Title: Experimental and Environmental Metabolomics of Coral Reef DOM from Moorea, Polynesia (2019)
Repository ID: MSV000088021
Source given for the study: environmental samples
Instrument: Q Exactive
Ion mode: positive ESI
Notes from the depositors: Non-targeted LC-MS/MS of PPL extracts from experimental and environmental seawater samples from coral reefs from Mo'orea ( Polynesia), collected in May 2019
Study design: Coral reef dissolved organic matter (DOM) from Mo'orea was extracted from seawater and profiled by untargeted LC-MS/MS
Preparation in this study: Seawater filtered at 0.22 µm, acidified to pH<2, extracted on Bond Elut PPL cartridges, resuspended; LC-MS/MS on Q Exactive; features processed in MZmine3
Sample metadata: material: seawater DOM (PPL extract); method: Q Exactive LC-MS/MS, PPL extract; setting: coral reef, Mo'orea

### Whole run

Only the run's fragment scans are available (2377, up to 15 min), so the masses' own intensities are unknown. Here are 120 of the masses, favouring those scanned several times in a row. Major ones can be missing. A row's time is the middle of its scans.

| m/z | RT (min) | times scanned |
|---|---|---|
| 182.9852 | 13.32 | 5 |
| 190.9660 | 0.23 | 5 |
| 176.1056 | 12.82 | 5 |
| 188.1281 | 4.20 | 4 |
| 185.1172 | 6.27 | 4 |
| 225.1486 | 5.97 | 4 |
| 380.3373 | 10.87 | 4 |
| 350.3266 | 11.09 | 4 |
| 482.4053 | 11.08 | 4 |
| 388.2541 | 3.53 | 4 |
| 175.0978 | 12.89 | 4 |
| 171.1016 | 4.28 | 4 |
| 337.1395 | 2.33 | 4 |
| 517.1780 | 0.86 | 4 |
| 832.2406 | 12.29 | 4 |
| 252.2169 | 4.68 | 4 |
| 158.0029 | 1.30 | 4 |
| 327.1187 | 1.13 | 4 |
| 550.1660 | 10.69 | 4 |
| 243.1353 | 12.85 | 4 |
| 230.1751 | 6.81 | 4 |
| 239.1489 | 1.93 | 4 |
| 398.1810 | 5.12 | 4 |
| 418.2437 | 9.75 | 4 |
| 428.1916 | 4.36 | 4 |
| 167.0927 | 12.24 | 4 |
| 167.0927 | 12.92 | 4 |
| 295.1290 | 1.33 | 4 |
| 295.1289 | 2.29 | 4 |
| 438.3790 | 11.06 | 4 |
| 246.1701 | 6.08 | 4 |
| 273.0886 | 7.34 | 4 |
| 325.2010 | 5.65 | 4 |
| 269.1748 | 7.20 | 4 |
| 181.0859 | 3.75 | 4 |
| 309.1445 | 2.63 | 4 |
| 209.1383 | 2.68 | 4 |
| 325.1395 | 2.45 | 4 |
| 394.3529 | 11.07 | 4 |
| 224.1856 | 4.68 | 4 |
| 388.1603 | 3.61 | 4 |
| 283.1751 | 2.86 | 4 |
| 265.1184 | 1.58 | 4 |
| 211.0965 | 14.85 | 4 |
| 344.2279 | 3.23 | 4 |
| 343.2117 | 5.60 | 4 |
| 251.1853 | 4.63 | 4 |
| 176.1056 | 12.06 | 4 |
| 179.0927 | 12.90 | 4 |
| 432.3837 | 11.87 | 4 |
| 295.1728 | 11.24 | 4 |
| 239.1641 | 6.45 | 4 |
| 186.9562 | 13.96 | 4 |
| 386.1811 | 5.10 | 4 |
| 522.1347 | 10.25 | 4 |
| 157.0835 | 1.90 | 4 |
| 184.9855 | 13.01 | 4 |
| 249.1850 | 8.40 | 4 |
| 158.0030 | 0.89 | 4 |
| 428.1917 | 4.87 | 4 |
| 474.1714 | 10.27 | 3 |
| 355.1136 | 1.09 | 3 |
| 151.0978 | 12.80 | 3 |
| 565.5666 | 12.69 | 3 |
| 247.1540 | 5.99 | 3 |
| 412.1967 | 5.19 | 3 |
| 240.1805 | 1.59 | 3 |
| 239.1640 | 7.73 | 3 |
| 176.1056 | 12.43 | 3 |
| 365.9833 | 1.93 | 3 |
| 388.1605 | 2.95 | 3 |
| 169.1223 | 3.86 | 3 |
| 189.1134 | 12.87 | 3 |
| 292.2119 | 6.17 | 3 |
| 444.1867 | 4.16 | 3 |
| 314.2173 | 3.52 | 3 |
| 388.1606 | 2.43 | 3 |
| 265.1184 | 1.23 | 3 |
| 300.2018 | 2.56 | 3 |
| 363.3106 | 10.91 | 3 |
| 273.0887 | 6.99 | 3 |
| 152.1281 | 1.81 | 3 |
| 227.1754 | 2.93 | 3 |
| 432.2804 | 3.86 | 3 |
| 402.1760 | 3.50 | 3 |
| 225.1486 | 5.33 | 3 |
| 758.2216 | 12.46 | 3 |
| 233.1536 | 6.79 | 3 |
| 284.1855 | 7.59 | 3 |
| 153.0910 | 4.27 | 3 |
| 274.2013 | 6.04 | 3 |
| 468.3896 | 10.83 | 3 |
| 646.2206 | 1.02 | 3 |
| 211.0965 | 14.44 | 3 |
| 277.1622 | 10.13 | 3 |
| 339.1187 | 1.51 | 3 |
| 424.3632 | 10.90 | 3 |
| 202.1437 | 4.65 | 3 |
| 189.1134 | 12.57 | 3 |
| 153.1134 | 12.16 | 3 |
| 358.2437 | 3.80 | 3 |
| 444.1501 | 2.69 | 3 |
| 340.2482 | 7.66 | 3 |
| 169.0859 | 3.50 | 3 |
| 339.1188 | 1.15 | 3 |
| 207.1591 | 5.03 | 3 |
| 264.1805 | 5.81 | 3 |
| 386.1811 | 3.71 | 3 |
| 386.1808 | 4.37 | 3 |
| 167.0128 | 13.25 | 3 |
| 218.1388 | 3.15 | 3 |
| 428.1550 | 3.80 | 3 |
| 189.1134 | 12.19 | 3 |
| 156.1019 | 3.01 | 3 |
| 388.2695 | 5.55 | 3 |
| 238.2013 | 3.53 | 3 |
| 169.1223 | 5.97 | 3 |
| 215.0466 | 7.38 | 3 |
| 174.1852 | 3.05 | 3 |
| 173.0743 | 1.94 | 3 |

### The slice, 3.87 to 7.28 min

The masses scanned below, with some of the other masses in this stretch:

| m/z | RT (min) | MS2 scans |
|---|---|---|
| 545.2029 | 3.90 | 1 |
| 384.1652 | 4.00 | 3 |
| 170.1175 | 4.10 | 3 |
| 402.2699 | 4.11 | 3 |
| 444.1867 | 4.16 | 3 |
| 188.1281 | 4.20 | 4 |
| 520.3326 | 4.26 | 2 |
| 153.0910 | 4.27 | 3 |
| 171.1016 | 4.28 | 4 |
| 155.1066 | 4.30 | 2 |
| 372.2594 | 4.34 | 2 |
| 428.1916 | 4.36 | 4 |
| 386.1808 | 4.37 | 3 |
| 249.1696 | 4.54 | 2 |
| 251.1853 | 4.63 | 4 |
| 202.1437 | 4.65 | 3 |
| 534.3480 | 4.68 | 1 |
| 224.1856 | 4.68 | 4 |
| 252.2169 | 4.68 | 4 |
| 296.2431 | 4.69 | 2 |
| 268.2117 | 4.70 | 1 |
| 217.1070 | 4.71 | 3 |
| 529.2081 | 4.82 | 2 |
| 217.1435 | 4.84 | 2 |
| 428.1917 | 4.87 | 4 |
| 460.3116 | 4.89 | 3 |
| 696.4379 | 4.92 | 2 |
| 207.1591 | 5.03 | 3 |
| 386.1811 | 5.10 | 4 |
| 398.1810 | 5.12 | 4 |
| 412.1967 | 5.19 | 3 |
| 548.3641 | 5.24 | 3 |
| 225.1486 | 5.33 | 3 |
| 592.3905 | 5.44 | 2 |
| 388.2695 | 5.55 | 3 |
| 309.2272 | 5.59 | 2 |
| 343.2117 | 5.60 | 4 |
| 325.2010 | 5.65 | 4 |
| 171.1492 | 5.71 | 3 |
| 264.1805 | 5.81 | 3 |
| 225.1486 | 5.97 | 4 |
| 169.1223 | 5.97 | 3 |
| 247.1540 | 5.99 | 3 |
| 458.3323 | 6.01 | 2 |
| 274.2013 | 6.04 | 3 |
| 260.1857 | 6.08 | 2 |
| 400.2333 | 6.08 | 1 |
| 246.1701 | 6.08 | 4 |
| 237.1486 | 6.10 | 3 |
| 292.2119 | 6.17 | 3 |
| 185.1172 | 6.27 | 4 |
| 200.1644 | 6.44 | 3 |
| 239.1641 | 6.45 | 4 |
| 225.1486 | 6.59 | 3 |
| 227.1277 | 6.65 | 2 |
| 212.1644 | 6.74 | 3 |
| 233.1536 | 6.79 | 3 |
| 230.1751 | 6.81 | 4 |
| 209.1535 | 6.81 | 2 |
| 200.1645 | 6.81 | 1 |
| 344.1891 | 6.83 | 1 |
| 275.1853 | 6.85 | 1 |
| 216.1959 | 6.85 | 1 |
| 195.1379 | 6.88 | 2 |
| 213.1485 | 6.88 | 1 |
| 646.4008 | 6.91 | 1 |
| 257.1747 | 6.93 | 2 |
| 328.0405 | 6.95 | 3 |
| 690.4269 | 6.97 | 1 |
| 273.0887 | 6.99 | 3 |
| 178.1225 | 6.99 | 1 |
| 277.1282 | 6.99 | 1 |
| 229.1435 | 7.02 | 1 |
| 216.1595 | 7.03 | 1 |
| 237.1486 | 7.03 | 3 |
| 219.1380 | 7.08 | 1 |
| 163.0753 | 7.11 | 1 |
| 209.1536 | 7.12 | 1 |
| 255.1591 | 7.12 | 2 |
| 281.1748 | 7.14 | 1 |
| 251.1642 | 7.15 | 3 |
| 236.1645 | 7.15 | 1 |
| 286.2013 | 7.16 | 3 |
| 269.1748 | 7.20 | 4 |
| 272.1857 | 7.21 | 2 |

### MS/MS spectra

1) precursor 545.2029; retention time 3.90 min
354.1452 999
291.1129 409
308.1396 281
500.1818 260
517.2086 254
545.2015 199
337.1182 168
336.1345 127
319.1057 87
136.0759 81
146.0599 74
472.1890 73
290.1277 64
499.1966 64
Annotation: C29H29N4O7+; most likely C29H28N4O7 as [M+H]+. No structure assigned. Estimated probability 0.99.
Fragment ions:
- 136.0759 C8H10NO+
- 146.0599 C9H8NO+
- 291.1129 C18H15N2O2+
- 308.1396 C18H18N3O2+
- 336.1345 C19H18N3O3+
- 337.1182 C19H17N2O4+
- 354.1452 C19H20N3O4+
- 499.1966 C28H27N4O5+ loss of CH2O2
- 500.1818 C28H26N3O6+ loss of CH3NO
- 517.2086 C28H29N4O6+ loss of CO
- 545.2015 C29H29N4O7+ precursor

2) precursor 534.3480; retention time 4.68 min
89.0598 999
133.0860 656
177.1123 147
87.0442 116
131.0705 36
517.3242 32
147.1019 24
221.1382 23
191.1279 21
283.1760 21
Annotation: C23H52NO12+; most likely C23H48O12 as [M+NH4]+. No structure assigned. Estimated probability 0.99.
Fragment ions:
- 87.0442 C4H7O2+
- 89.0598 C4H9O2+
- 133.0860 C6H13O3+
- 177.1123 C8H17O4+

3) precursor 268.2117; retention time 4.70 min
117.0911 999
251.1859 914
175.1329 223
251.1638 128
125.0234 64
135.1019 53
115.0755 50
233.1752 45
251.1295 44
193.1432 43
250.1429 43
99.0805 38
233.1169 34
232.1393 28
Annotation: C12H30NO5+; most likely C12H26O5 as [M+NH4]+. No structure assigned. Estimated probability 0.96.
Fragment ions:
- 115.0755 C6H11O2+
- 117.0911 C6H13O2+
- 135.1019 C6H15O3+
- 175.1329 C9H19O3+
- 193.1432 C9H21O4+ loss of C3H9NO
- 233.1752 C12H25O4+ loss of H2O + NH3
- 251.1859 C12H27O5+ loss of NH3
Candidates for C12H26O5 [M+NH4]+, with the chance of each:
- 22% 3-[3-[3-(3-hydroxypropoxy)propoxy]propoxy]propan-1-ol, OCCCOCCCOCCCOCCCO
- 10% CC(O)COCC(C)OC(C)COCC(C)O
- 3% CC(O)COC(C)COCC(C)OCC(C)O
- 65% something else

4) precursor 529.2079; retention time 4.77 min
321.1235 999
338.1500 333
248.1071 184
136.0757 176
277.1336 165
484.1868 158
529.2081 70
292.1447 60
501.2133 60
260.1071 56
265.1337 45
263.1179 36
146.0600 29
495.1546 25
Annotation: C29H29N4O6+; most likely C29H28N4O6 as [M+H]+. No structure assigned. Estimated probability 0.98.
Fragment ions:
- 136.0757 C8H10NO+
- 248.1071 C17H14NO+
- 260.1071 C18H14NO+
- 265.1337 C17H17N2O+
- 277.1336 C18H17N2O+
- 292.1447 C18H18N3O+
- 321.1235 C19H17N2O3+
- 338.1500 C19H20N3O3+
- 484.1868 C28H26N3O5+ loss of CH3NO
- 501.2133 C28H29N4O5+ loss of CO
- 529.2081 C29H29N4O6+ precursor
Candidates for C29H28N4O6 [M+H]+, with the chance of each:
- 7% NC1Cc2ccc(O)c(c2)-c2ccc3[nH]cc(c3c2)CC(C(=O)O)NC(=O)C(Cc2ccc(O)cc2)NC1=O (in silico)
- 5% NC1Cc2ccc(O)c(c2)-n2cc(c3ccccc32)CC(C(=O)O)NC(=O)C(Cc2ccc(O)cc2)NC1=O
- 88% something else

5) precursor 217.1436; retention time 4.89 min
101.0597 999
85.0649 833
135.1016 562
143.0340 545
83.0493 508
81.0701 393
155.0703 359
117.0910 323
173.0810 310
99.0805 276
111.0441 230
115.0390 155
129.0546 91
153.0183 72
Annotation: Composition C11H21O4+; not identified further. Estimated probability 1.00.
Fragment ions:
- 81.0701 C6H9+
- 83.0493 C5H7O+
- 85.0649 C5H9O+
- 99.0805 C6H11O+
- 101.0597 C5H9O2+
- 111.0441 C6H7O2+
- 115.0390 C5H7O3+
- 117.0910 C6H13O2+
- 129.0546 C6H9O3+ loss of C5H12O
- 135.1016 C6H15O3+ loss of C5H6O
- 155.0703 C8H11O3+
- 173.0810 C8H13O4+ loss of C3H8

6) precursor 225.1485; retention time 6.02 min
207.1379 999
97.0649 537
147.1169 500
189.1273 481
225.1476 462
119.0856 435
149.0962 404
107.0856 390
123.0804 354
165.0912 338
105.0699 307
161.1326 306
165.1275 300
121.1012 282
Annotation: Composition C13H21O3+; not identified further. Estimated probability 1.00.
Fragment ions:
- 97.0649 C6H9O+
- 105.0699 C8H9+
- 107.0856 C8H11+
- 119.0856 C9H11+
- 121.1012 C9H13+
- 123.0804 C8H11O+
- 147.1169 C11H15+ loss of C2H6O3
- 149.0962 C10H13O+ loss of C3H8O2
- 161.1326 C12H17+ loss of CH2O2 + H2O
- 165.0912 C10H13O2+ loss of C3H8O
- 165.1275 C11H17O+ loss of C2H4O2
- 189.1273 C13H17O+ loss of 2 H2O
- 207.1379 C13H19O2+ loss of H2O
- 225.1476 C13H21O3+ precursor

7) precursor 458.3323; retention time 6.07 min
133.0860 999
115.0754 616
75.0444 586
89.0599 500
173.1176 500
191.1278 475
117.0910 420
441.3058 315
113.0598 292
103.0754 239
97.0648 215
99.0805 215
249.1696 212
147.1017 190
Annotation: C21H48NO9+; most likely C21H44O9 as [M+NH4]+. No structure assigned. Estimated probability 0.97.
Fragment ions:
- 75.0444 C3H7O2+
- 89.0599 C4H9O2+
- 97.0648 C6H9O+
- 99.0805 C6H11O+
- 103.0754 C5H11O2+
- 113.0598 C6H9O2+
- 115.0754 C6H11O2+
- 117.0910 C6H13O2+
- 133.0860 C6H13O3+
- 147.1017 C7H15O3+
- 173.1176 C9H17O3+
- 191.1278 C9H19O4+
- 249.1696 C12H25O5+
- 441.3058 C21H45O9+ loss of NH3

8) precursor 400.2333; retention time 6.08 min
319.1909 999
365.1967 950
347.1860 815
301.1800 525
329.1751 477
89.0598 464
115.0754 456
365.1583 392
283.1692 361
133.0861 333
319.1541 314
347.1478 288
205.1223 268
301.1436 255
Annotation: C20H34NO7+; most likely C20H30O7 as [M+NH4]+. No structure assigned. Estimated probability 0.98.
Fragment ions:
- 89.0598 C4H9O2+
- 115.0754 C6H11O2+
- 133.0861 C6H13O3+
- 205.1223 C13H17O2+
- 283.1692 C19H23O2+
- 301.1436 C18H21O4+
- 301.1800 C19H25O3+
- 319.1541 C18H23O5+
- 319.1909 C19H27O4+
- 329.1751 C20H25O4+
- 347.1860 C20H27O5+ loss of 2 H2O + NH3
- 365.1967 C20H29O6+ loss of H2O + NH3

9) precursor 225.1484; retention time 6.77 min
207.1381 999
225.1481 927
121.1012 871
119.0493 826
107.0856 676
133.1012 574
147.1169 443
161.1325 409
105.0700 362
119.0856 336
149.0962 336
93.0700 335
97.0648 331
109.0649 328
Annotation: C13H21O3+; most likely C13H20O3 as [M+H]+. No structure assigned. Estimated probability 0.84.
Fragment ions:
- 93.0700 C7H9+
- 97.0648 C6H9O+
- 105.0700 C8H9+
- 107.0856 C8H11+
- 109.0649 C7H9O+
- 119.0493 C8H7O+
- 119.0856 C9H11+
- 121.1012 C9H13+
- 133.1012 C10H13+ loss of C3H8O3
- 147.1169 C11H15+ loss of C2H6O3
- 149.0962 C10H13O+ loss of C3H8O2
- 161.1325 C12H17+ loss of CH2O2 + H2O
- 207.1381 C13H19O2+ loss of H2O
- 225.1481 C13H21O3+ precursor

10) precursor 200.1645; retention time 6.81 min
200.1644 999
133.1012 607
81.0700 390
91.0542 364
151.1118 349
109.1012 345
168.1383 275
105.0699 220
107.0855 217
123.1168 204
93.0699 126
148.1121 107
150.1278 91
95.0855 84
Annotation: Composition C11H22NO2+; not identified further. Estimated probability 1.00.
Fragment ions:
- 81.0700 C6H9+
- 91.0542 C7H7+
- 93.0699 C7H9+
- 95.0855 C7H11+
- 105.0699 C8H9+
- 107.0855 C8H11+
- 109.1012 C8H13+ loss of C3H9NO2
- 123.1168 C9H15+ loss of C2H7NO2
- 133.1012 C10H13+
- 148.1121 C10H14N+
- 150.1278 C10H16N+
- 151.1118 C10H15O+
- 168.1383 C10H18NO+ loss of CH4O
- 200.1644 C11H22NO2+ precursor

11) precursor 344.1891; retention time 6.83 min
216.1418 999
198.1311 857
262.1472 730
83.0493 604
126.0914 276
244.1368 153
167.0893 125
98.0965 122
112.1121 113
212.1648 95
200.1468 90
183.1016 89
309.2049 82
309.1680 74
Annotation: C17H30NO4S+; most likely C17H29NO4S as [M+H]+. No structure assigned. Estimated probability 0.85.
Fragment ions:
- 83.0493 C5H7O+
- 98.0965 C6H12N+
- 112.1121 C7H14N+
- 126.0914 C7H12NO+
- 167.0893 C10H15S+
- 183.1016 C10H15O3+
- 198.1311 C11H20NS+
- 200.1468 C11H22NS+
- 212.1648 C12H22NO2+
- 216.1418 C11H22NOS+
- 244.1368 C12H22NO2S+
- 262.1472 C12H24NO3S+ loss of C5H6O

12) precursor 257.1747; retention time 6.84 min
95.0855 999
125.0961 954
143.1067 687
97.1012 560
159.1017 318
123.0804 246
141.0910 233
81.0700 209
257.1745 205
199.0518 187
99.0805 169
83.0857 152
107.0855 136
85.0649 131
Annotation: Composition C14H25O4+; not identified further. Estimated probability 0.97.
Fragment ions:
- 81.0700 C6H9+
- 83.0857 C6H11+
- 85.0649 C5H9O+
- 95.0855 C7H11+
- 97.1012 C7H13+
- 99.0805 C6H11O+
- 107.0855 C8H11+
- 123.0804 C8H11O+
- 125.0961 C8H13O+
- 141.0910 C8H13O2+
- 143.1067 C8H15O2+
- 159.1017 C8H15O3+ loss of C6H10O
- 257.1745 C14H25O4+ precursor

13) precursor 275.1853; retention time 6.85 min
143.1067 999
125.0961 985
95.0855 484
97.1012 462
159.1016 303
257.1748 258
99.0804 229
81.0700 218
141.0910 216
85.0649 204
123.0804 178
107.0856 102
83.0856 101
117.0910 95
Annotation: C14H27O5+; most likely C14H26O5 as [M+H]+. No structure assigned. Estimated probability 0.89.
Fragment ions:
- 81.0700 C6H9+
- 83.0856 C6H11+
- 85.0649 C5H9O+
- 95.0855 C7H11+
- 97.1012 C7H13+
- 99.0804 C6H11O+
- 107.0856 C8H11+
- 117.0910 C6H13O2+
- 123.0804 C8H11O+
- 125.0961 C8H13O+
- 141.0910 C8H13O2+
- 143.1067 C8H15O2+
- 159.1016 C8H15O3+
- 257.1748 C14H25O4+ loss of H2O

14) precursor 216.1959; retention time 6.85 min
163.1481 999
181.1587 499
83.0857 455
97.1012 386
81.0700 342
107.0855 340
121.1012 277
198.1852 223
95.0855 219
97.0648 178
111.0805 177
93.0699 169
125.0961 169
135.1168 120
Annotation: Composition C12H26NO2+; not identified further. Estimated probability 1.00.
Fragment ions:
- 81.0700 C6H9+
- 83.0857 C6H11+
- 93.0699 C7H9+
- 95.0855 C7H11+
- 97.0648 C6H9O+
- 97.1012 C7H13+
- 107.0855 C8H11+
- 111.0805 C7H11O+
- 121.1012 C9H13+
- 135.1168 C10H15+
- 163.1481 C12H19+ loss of 2 H2O + NH3
- 181.1587 C12H21O+ loss of H2O + NH3
- 198.1852 C12H24NO+ loss of H2O

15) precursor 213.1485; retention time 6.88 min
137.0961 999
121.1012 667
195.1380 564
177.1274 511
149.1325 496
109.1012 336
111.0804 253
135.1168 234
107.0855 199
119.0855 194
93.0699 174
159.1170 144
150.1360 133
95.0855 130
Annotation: C12H21O3+; most likely C12H20O3 as [M+H]+. No structure assigned. Estimated probability 0.93.
Fragment ions:
- 93.0699 C7H9+
- 95.0855 C7H11+
- 107.0855 C8H11+
- 109.1012 C8H13+
- 111.0804 C7H11O+
- 119.0855 C9H11+
- 121.1012 C9H13+ loss of C3H8O3
- 135.1168 C10H15+ loss of C2H6O3
- 137.0961 C9H13O+ loss of C3H8O2
- 149.1325 C11H17+ loss of CH2O2 + H2O
- 159.1170 C12H15+ loss of 3 H2O
- 177.1274 C12H17O+ loss of 2 H2O
- 195.1380 C12H19O2+ loss of H2O

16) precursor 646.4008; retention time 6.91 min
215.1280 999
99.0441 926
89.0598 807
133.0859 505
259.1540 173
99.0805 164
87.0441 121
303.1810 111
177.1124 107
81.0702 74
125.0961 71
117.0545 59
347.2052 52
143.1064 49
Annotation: C29H60NO14+; most likely C29H56O14 as [M+NH4]+. No structure assigned. Estimated probability 0.94.
Fragment ions:
- 81.0702 C6H9+
- 87.0441 C4H7O2+
- 89.0598 C4H9O2+
- 99.0441 C5H7O2+
- 99.0805 C6H11O+
- 117.0545 C5H9O3+
- 125.0961 C8H13O+
- 133.0859 C6H13O3+
- 143.1064 C8H15O2+
- 177.1124 C8H17O4+
- 215.1280 C11H19O4+
- 259.1540 C13H23O5+
- 303.1810 C15H27O6+
Candidates for C29H56O14 [M+NH4]+, with the chance of each:
- 21% C#CCOCCOCCOCCOCCOCCOCCOCCOCCOCCOCCOCCOCCOCCO
- 79% something else

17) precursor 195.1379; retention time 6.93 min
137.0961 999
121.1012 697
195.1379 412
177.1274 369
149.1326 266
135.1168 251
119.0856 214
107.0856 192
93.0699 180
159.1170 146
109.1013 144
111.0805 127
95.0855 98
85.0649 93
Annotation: Appears at about the same time as scan 15, and the two masses fit one molecule, C12H20O3, as [M+H]+ there and [M+H-H2O]+ here. That would make the ion C12H19O2+.
Fragment ions:
- 85.0649 C5H9O+
- 93.0699 C7H9+
- 95.0855 C7H11+
- 107.0856 C8H11+ loss of C4H8O2
- 109.1013 C8H13+ loss of C4H6O2
- 111.0805 C7H11O+ loss of C5H8O
- 119.0856 C9H11+ loss of C3H8O2
- 121.1012 C9H13+ loss of C3H6O2
- 135.1168 C10H15+ loss of C2H4O2
- 137.0961 C9H13O+ loss of C3H6O
- 149.1326 C11H17+ loss of CH2O2
- 159.1170 C12H15+ loss of 2 H2O
- 177.1274 C12H17O+ loss of H2O
- 195.1379 C12H19O2+ precursor

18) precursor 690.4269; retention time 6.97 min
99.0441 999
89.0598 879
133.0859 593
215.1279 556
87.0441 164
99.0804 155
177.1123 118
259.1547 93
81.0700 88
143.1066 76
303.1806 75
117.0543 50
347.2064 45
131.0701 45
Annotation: C31H64NO15+; most likely C31H60O15 as [M+NH4]+. No structure assigned. Estimated probability 0.96.
Fragment ions:
- 81.0700 C6H9+
- 87.0441 C4H7O2+
- 89.0598 C4H9O2+
- 99.0441 C5H7O2+
- 99.0804 C6H11O+
- 117.0543 C5H9O3+
- 131.0701 C6H11O3+
- 133.0859 C6H13O3+
- 143.1066 C8H15O2+
- 177.1123 C8H17O4+
- 215.1279 C11H19O4+
- 259.1547 C13H23O5+
- 303.1806 C15H27O6+
- 347.2064 C17H31O7+
Candidates for C31H60O15 [M+NH4]+, with the chance of each:
- 19% C#CCOCCOCCOCCOCCOCCOCCOCCOCCOCCOCCOCCOCCOCCOCCO
- 6% C=CC(=O)OCCOCCOCCOCCOCCOCCOCCOCCOCCOCCOCCOCCOCCOCC
- 75% something else

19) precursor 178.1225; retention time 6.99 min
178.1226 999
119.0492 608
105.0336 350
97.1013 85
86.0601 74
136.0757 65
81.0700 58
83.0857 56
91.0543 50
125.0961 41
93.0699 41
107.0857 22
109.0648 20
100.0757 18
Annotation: C11H16NO+; most likely C11H15NO as [M+H]+. No structure assigned. Estimated probability 0.97.
Fragment ions:
- 81.0700 C6H9+ loss of C5H7NO
- 83.0857 C6H11+ loss of C5H5NO
- 86.0601 C4H8NO+ loss of C7H8
- 91.0543 C7H7+ loss of C4H9NO
- 93.0699 C7H9+ loss of C4H7NO
- 97.1013 C7H13+ loss of C4H3NO
- 105.0336 C7H5O+ loss of C4H11N
- 119.0492 C8H7O+ loss of C3H9N
- 125.0961 C8H13O+ loss of C3H3N
- 136.0757 C8H10NO+ loss of C3H6
- 178.1226 C11H16NO+ precursor

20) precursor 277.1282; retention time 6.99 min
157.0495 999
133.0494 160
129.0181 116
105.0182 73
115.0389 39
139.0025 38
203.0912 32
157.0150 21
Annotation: C12H20O7, seen as [M+H]+. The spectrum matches Triethyl citrate, C(O)(CC(=O)OCC)(CC(=O)OCC)C(=O)OCC (MSI level 2).
Fragment ions:
- 105.0182 C3H5O4+
- 115.0389 C5H7O3+
- 129.0181 C5H5O4+
- 133.0494 C5H9O4+
- 157.0495 C7H9O4+
- 203.0912 C9H15O5+ loss of C3H6O2

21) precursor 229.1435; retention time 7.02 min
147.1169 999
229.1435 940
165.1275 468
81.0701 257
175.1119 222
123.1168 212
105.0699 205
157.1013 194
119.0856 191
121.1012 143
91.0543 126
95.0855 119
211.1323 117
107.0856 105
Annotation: Level 3: C12H20O4 | [M+H]+ | FA 12:2;O2 or isomer. The places of the oxygens and of any double bond are not determined.
Fragment ions:
- 81.0701 C6H9+
- 91.0543 C7H7+
- 95.0855 C7H11+
- 105.0699 C8H9+
- 107.0856 C8H11+
- 119.0856 C9H11+
- 121.1012 C9H13+
- 123.1168 C9H15+
- 147.1169 C11H15+
- 157.1013 C12H13+
- 165.1275 C11H17O+ loss of CH2O2 + H2O
- 175.1119 C12H15O+ loss of 3 H2O
- 229.1435 C12H21O4+ precursor

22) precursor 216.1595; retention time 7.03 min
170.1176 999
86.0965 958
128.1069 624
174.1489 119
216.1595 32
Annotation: Best structure, with high confidence: Ethyl 3-(N-butylacetamido)propionate, CCCCN(CCC(=O)OCC)C(C)=O (C11H21NO3, [M+H]+). Estimated probability 0.96.
Fragment ions:
- 86.0965 C5H12N+
- 128.1069 C7H14NO+ from *CN(CCCC)C(C)=O
- 170.1176 C9H16NO2+ loss of C2H6O
- 174.1489 C9H20NO2+ loss of C2H2O
- 216.1595 C11H22NO3+ precursor
Candidates for C11H21NO3 [M+H]+, with the chance of each:
- 96% Ethyl 3-(N-butylacetamido)propionate, CCCCN(CCC(=O)OCC)C(C)=O
- 4% something else

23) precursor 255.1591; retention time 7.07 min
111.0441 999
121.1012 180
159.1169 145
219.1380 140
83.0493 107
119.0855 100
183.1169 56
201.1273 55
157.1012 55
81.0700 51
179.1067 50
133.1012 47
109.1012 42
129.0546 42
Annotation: Composition C14H23O4+; not identified further. Estimated probability 1.00.
Fragment ions:
- 81.0700 C6H9+
- 83.0493 C5H7O+
- 109.1012 C8H13+
- 111.0441 C6H7O2+
- 119.0855 C9H11+
- 121.1012 C9H13+
- 129.0546 C6H9O3+
- 133.1012 C10H13+
- 157.1012 C12H13+
- 159.1169 C12H15+
- 179.1067 C11H15O2+ loss of C3H8O2
- 183.1169 C14H15+
- 201.1273 C14H17O+ loss of 3 H2O
- 219.1380 C14H19O2+ loss of 2 H2O

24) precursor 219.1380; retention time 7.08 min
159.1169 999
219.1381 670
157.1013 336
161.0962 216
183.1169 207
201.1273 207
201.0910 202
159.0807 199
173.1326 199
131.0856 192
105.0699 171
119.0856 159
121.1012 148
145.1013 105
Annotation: Composition C14H19O2+; not identified further. Possibly formed in the source. Estimated probability 1.00.
Fragment ions:
- 105.0699 C8H9+
- 119.0856 C9H11+
- 121.1012 C9H13+ loss of C5H6O2
- 131.0856 C10H11+ loss of C4H8O2
- 145.1013 C11H13+ loss of C3H6O2
- 157.1013 C12H13+ loss of C2H6O2
- 159.0807 C11H11O+ loss of C3H8O
- 159.1169 C12H15+ loss of C2H4O2
- 161.0962 C11H13O+ loss of C3H6O
- 173.1326 C13H17+ loss of CH2O2
- 183.1169 C14H15+ loss of 2 H2O
- 201.1273 C14H17O+ loss of H2O
- 219.1381 C14H19O2+ precursor

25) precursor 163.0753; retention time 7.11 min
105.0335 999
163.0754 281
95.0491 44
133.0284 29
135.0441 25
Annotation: Composition C10H11O2+; not identified further. Estimated probability 1.00.
Fragment ions:
- 95.0491 C6H7O+ loss of C4H4O
- 105.0335 C7H5O+ loss of C3H6O
- 163.0754 C10H11O2+ precursor

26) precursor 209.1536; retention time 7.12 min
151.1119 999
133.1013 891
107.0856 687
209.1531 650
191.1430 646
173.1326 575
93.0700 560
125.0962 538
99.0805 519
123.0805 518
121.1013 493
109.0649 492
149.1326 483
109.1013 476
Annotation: Composition C13H21O2+; not identified further. Estimated probability 1.00.
Fragment ions:
- 93.0700 C7H9+
- 99.0805 C6H11O+
- 107.0856 C8H11+
- 109.0649 C7H9O+
- 109.1013 C8H13+
- 121.1013 C9H13+ loss of C4H8O2
- 123.0805 C8H11O+ loss of C5H10O
- 125.0962 C8H13O+ loss of C5H8O
- 133.1013 C10H13+ loss of C3H8O2
- 149.1326 C11H17+ loss of C2H4O2
- 151.1119 C10H15O+ loss of C3H6O
- 173.1326 C13H17+ loss of 2 H2O
- 191.1430 C13H19O+ loss of H2O
- 209.1531 C13H21O2+ precursor

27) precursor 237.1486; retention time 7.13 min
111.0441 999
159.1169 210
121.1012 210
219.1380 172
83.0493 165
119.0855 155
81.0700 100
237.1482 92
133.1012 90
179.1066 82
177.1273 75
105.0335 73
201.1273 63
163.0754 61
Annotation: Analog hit: 7-methylidene-10-oxo-4-propan-2-ylundec-5-enoic acid | C=C(C=CC(CCC(=O)O)C(C)C)CCC(C)=O | [M+H]+ | delta -16.0313 | -CH4. 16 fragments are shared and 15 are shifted. So [M+H]+ of C14H20O3. Treat the relationship as a lead only.
Fragment ions:
- 81.0700 C6H9+
- 105.0335 C7H5O+
- 111.0441 C6H7O2+
- 119.0855 C9H11+
- 121.1012 C9H13+
- 133.1012 C10H13+
- 159.1169 C12H15+ loss of C2H6O3
- 163.0754 C10H11O2+ loss of C4H10O
- 177.1273 C12H17O+ loss of C2H4O2
- 179.1066 C11H15O2+ loss of C3H6O
- 201.1273 C14H17O+ loss of 2 H2O
- 219.1380 C14H19O2+ loss of H2O
- 237.1482 C14H21O3+ precursor

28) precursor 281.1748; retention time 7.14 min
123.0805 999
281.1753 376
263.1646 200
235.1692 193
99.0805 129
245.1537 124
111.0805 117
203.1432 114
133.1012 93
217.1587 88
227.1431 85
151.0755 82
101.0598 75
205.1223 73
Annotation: Composition C16H25O4+; not identified further. Estimated probability 1.00.
Fragment ions:
- 99.0805 C6H11O+
- 101.0598 C5H9O2+
- 111.0805 C7H11O+
- 123.0805 C8H11O+
- 133.1012 C10H13+
- 151.0755 C9H11O2+
- 203.1432 C14H19O+ loss of C2H6O3
- 205.1223 C13H17O2+ loss of C3H8O2
- 217.1587 C15H21O+ loss of CH2O2 + H2O
- 227.1431 C16H19O+ loss of 3 H2O
- 235.1692 C15H23O2+ loss of CH2O2
- 245.1537 C16H21O2+ loss of 2 H2O
- 263.1646 C16H23O3+ loss of H2O
- 281.1753 C16H25O4+ precursor

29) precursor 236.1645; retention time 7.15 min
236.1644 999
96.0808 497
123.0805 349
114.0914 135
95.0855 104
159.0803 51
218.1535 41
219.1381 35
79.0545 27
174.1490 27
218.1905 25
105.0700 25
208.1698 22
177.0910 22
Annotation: Composition C14H22NO2+; not identified further. Estimated probability 0.99.
Fragment ions:
- 79.0545 C6H7+
- 95.0855 C7H11+
- 96.0808 C6H10N+
- 105.0700 C8H9+
- 114.0914 C6H12NO+
- 123.0805 C8H11O+
- 159.0803 C11H11O+
- 177.0910 C11H13O2+ loss of C3H9N
- 208.1698 C13H22NO+ loss of CO
- 218.1535 C14H20NO+ loss of H2O
- 219.1381 C14H19O2+ loss of NH3
- 236.1644 C14H22NO2+ precursor

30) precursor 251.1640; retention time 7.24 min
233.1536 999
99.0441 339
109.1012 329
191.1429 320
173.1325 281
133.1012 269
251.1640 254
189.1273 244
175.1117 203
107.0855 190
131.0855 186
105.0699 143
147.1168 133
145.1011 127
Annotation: Composition C15H23O3+; not identified further. Estimated probability 1.00.
Fragment ions:
- 99.0441 C5H7O2+
- 105.0699 C8H9+
- 107.0855 C8H11+
- 109.1012 C8H13+
- 131.0855 C10H11+
- 133.1012 C10H13+
- 145.1011 C11H13+
- 147.1168 C11H15+
- 173.1325 C13H17+ loss of C2H6O3
- 175.1117 C12H15O+ loss of C3H8O2
- 189.1273 C13H17O+ loss of C2H6O2
- 191.1429 C13H19O+ loss of C2H4O2
- 233.1536 C15H21O2+ loss of H2O
- 251.1640 C15H23O3+ precursor

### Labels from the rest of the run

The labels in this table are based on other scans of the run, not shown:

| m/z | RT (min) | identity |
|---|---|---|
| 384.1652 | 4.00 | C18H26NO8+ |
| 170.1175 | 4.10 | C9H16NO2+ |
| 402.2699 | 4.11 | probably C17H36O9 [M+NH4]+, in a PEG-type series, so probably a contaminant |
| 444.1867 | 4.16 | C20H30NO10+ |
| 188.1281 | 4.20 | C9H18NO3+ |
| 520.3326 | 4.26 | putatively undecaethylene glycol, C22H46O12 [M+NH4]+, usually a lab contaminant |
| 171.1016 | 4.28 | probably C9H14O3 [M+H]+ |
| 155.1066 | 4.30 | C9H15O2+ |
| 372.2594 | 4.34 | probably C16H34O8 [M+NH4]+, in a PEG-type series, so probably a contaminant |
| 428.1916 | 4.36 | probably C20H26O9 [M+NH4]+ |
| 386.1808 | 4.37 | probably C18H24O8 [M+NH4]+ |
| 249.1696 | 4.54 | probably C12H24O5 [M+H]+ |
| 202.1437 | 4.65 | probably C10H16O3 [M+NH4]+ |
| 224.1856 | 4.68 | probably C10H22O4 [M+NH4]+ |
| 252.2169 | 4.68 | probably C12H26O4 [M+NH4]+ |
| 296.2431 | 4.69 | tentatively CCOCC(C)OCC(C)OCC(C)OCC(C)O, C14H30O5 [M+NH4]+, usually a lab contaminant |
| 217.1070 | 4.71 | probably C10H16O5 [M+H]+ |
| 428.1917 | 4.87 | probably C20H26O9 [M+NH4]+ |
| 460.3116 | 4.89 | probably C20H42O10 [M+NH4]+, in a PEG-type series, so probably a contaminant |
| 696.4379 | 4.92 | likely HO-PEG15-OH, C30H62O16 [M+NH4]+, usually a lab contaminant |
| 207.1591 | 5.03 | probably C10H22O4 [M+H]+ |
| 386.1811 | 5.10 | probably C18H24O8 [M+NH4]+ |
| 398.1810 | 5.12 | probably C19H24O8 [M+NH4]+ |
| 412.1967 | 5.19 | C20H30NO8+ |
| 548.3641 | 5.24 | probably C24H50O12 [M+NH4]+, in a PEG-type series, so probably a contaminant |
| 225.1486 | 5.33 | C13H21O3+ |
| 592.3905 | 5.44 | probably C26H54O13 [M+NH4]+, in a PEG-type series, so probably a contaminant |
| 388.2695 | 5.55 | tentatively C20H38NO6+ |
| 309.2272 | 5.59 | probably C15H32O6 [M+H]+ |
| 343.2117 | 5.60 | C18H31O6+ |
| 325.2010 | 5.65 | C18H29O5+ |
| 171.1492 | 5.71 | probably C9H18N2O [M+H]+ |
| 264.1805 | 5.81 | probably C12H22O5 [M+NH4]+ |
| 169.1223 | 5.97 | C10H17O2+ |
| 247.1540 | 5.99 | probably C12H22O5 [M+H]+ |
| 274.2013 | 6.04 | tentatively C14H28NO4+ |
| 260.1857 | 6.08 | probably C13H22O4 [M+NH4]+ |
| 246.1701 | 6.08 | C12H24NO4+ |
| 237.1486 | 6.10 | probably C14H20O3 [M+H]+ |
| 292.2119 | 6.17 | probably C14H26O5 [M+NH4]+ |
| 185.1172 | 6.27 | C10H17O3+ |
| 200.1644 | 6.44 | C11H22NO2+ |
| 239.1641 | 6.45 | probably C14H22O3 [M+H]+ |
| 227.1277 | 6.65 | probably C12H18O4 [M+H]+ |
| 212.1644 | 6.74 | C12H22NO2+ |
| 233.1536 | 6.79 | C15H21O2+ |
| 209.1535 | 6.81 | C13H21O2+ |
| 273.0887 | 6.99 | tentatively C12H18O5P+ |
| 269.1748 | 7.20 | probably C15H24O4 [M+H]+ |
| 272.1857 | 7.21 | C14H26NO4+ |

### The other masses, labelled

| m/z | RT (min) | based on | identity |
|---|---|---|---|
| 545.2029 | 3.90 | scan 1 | probably C29H28N4O7 [M+H]+ |
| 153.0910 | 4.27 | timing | probably [M+H-H2O]+ of the molecule that gives 171.1016 (C9H14O3) |
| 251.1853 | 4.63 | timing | probably [M+H]+ of the molecule that gives 268.2117 (C12H26O5) |
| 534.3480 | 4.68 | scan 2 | probably C23H48O12 [M+NH4]+, in a PEG-type series, so probably a contaminant |
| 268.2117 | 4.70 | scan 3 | probably C12H26O5 [M+NH4]+ |
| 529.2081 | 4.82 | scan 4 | probably C29H28N4O6 [M+H]+ |
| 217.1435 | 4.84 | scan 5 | C11H21O4+ |
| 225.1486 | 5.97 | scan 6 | C13H21O3+ |
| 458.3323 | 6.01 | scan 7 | probably C21H44O9 [M+NH4]+ |
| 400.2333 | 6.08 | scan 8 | probably C20H30O7 [M+NH4]+ |
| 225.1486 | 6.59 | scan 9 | probably C13H20O3 [M+H]+ |
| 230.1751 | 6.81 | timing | probably [M+NH4]+ of the molecule that gives 213.1485 (C12H20O3) |
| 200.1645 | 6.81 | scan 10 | C11H22NO2+ |
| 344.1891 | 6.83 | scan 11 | probably C17H29NO4S [M+H]+ |
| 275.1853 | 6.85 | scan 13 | probably C14H26O5 [M+H]+ |
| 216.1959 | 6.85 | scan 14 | C12H26NO2+ |
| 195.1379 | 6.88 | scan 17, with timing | probably [M+H-H2O]+ of the molecule that gives 213.1485 (C12H20O3) |
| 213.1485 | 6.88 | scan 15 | probably C12H20O3 [M+H]+ |
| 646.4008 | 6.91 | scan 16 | probably C29H56O14 [M+NH4]+, in a PEG-type series, so probably a contaminant |
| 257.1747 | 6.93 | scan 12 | C14H25O4+ |
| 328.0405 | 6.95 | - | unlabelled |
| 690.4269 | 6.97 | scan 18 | probably C31H60O15 [M+NH4]+, in a PEG-type series, so probably a contaminant |
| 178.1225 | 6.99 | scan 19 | probably C11H15NO [M+H]+ |
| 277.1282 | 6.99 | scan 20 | putatively Triethyl citrate, C12H20O7 [M+H]+, usually a lab contaminant |
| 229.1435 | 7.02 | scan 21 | tentatively FA 12:2;O2 or an isomer, C12H20O4 [M+H]+ |
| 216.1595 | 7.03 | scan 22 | Ethyl 3-(N-butylacetamido)propionate, C11H21NO3 [M+H]+ |
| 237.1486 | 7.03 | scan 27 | probably C14H20O3 [M+H]+ |
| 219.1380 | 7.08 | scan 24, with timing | probably [M+H-H2O]+ of the molecule that gives 237.1486 (C14H20O3) |
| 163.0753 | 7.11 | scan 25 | C10H11O2+ |
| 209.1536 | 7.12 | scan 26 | C13H21O2+ |
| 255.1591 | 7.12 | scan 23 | C14H23O4+ |
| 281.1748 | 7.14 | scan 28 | C16H25O4+ |
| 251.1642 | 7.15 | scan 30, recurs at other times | C15H23O3+ (perhaps background, or a peak's tail) |
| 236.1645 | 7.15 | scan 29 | C14H22NO2+ |
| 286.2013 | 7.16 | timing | probably [M+NH4]+ of the molecule that gives 269.1748 (C15H24O4) |

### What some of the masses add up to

- At 4.28 min, 2 masses probably come from one molecule, C9H14O3: 171.1016 [M+H]+ and 153.0910 [M+H-H2O]+.
- At 4.70 min, 2 masses probably come from one molecule, C12H26O5: 268.2117 [M+NH4]+ and 251.1853 [M+H]+.
- At 6.88 min, 3 masses probably come from one molecule, C12H20O3: 213.1485 [M+H]+, 230.1751 [M+NH4]+ and 195.1379 [M+H-H2O]+.
- At 7.03 min, 2 masses probably come from one molecule, C14H20O3: 237.1486 [M+H]+ and 219.1380 [M+H-H2O]+.
- At 7.20 min, 2 masses probably come from one molecule, C15H24O4: 269.1748 [M+H]+ and 286.2013 [M+NH4]+.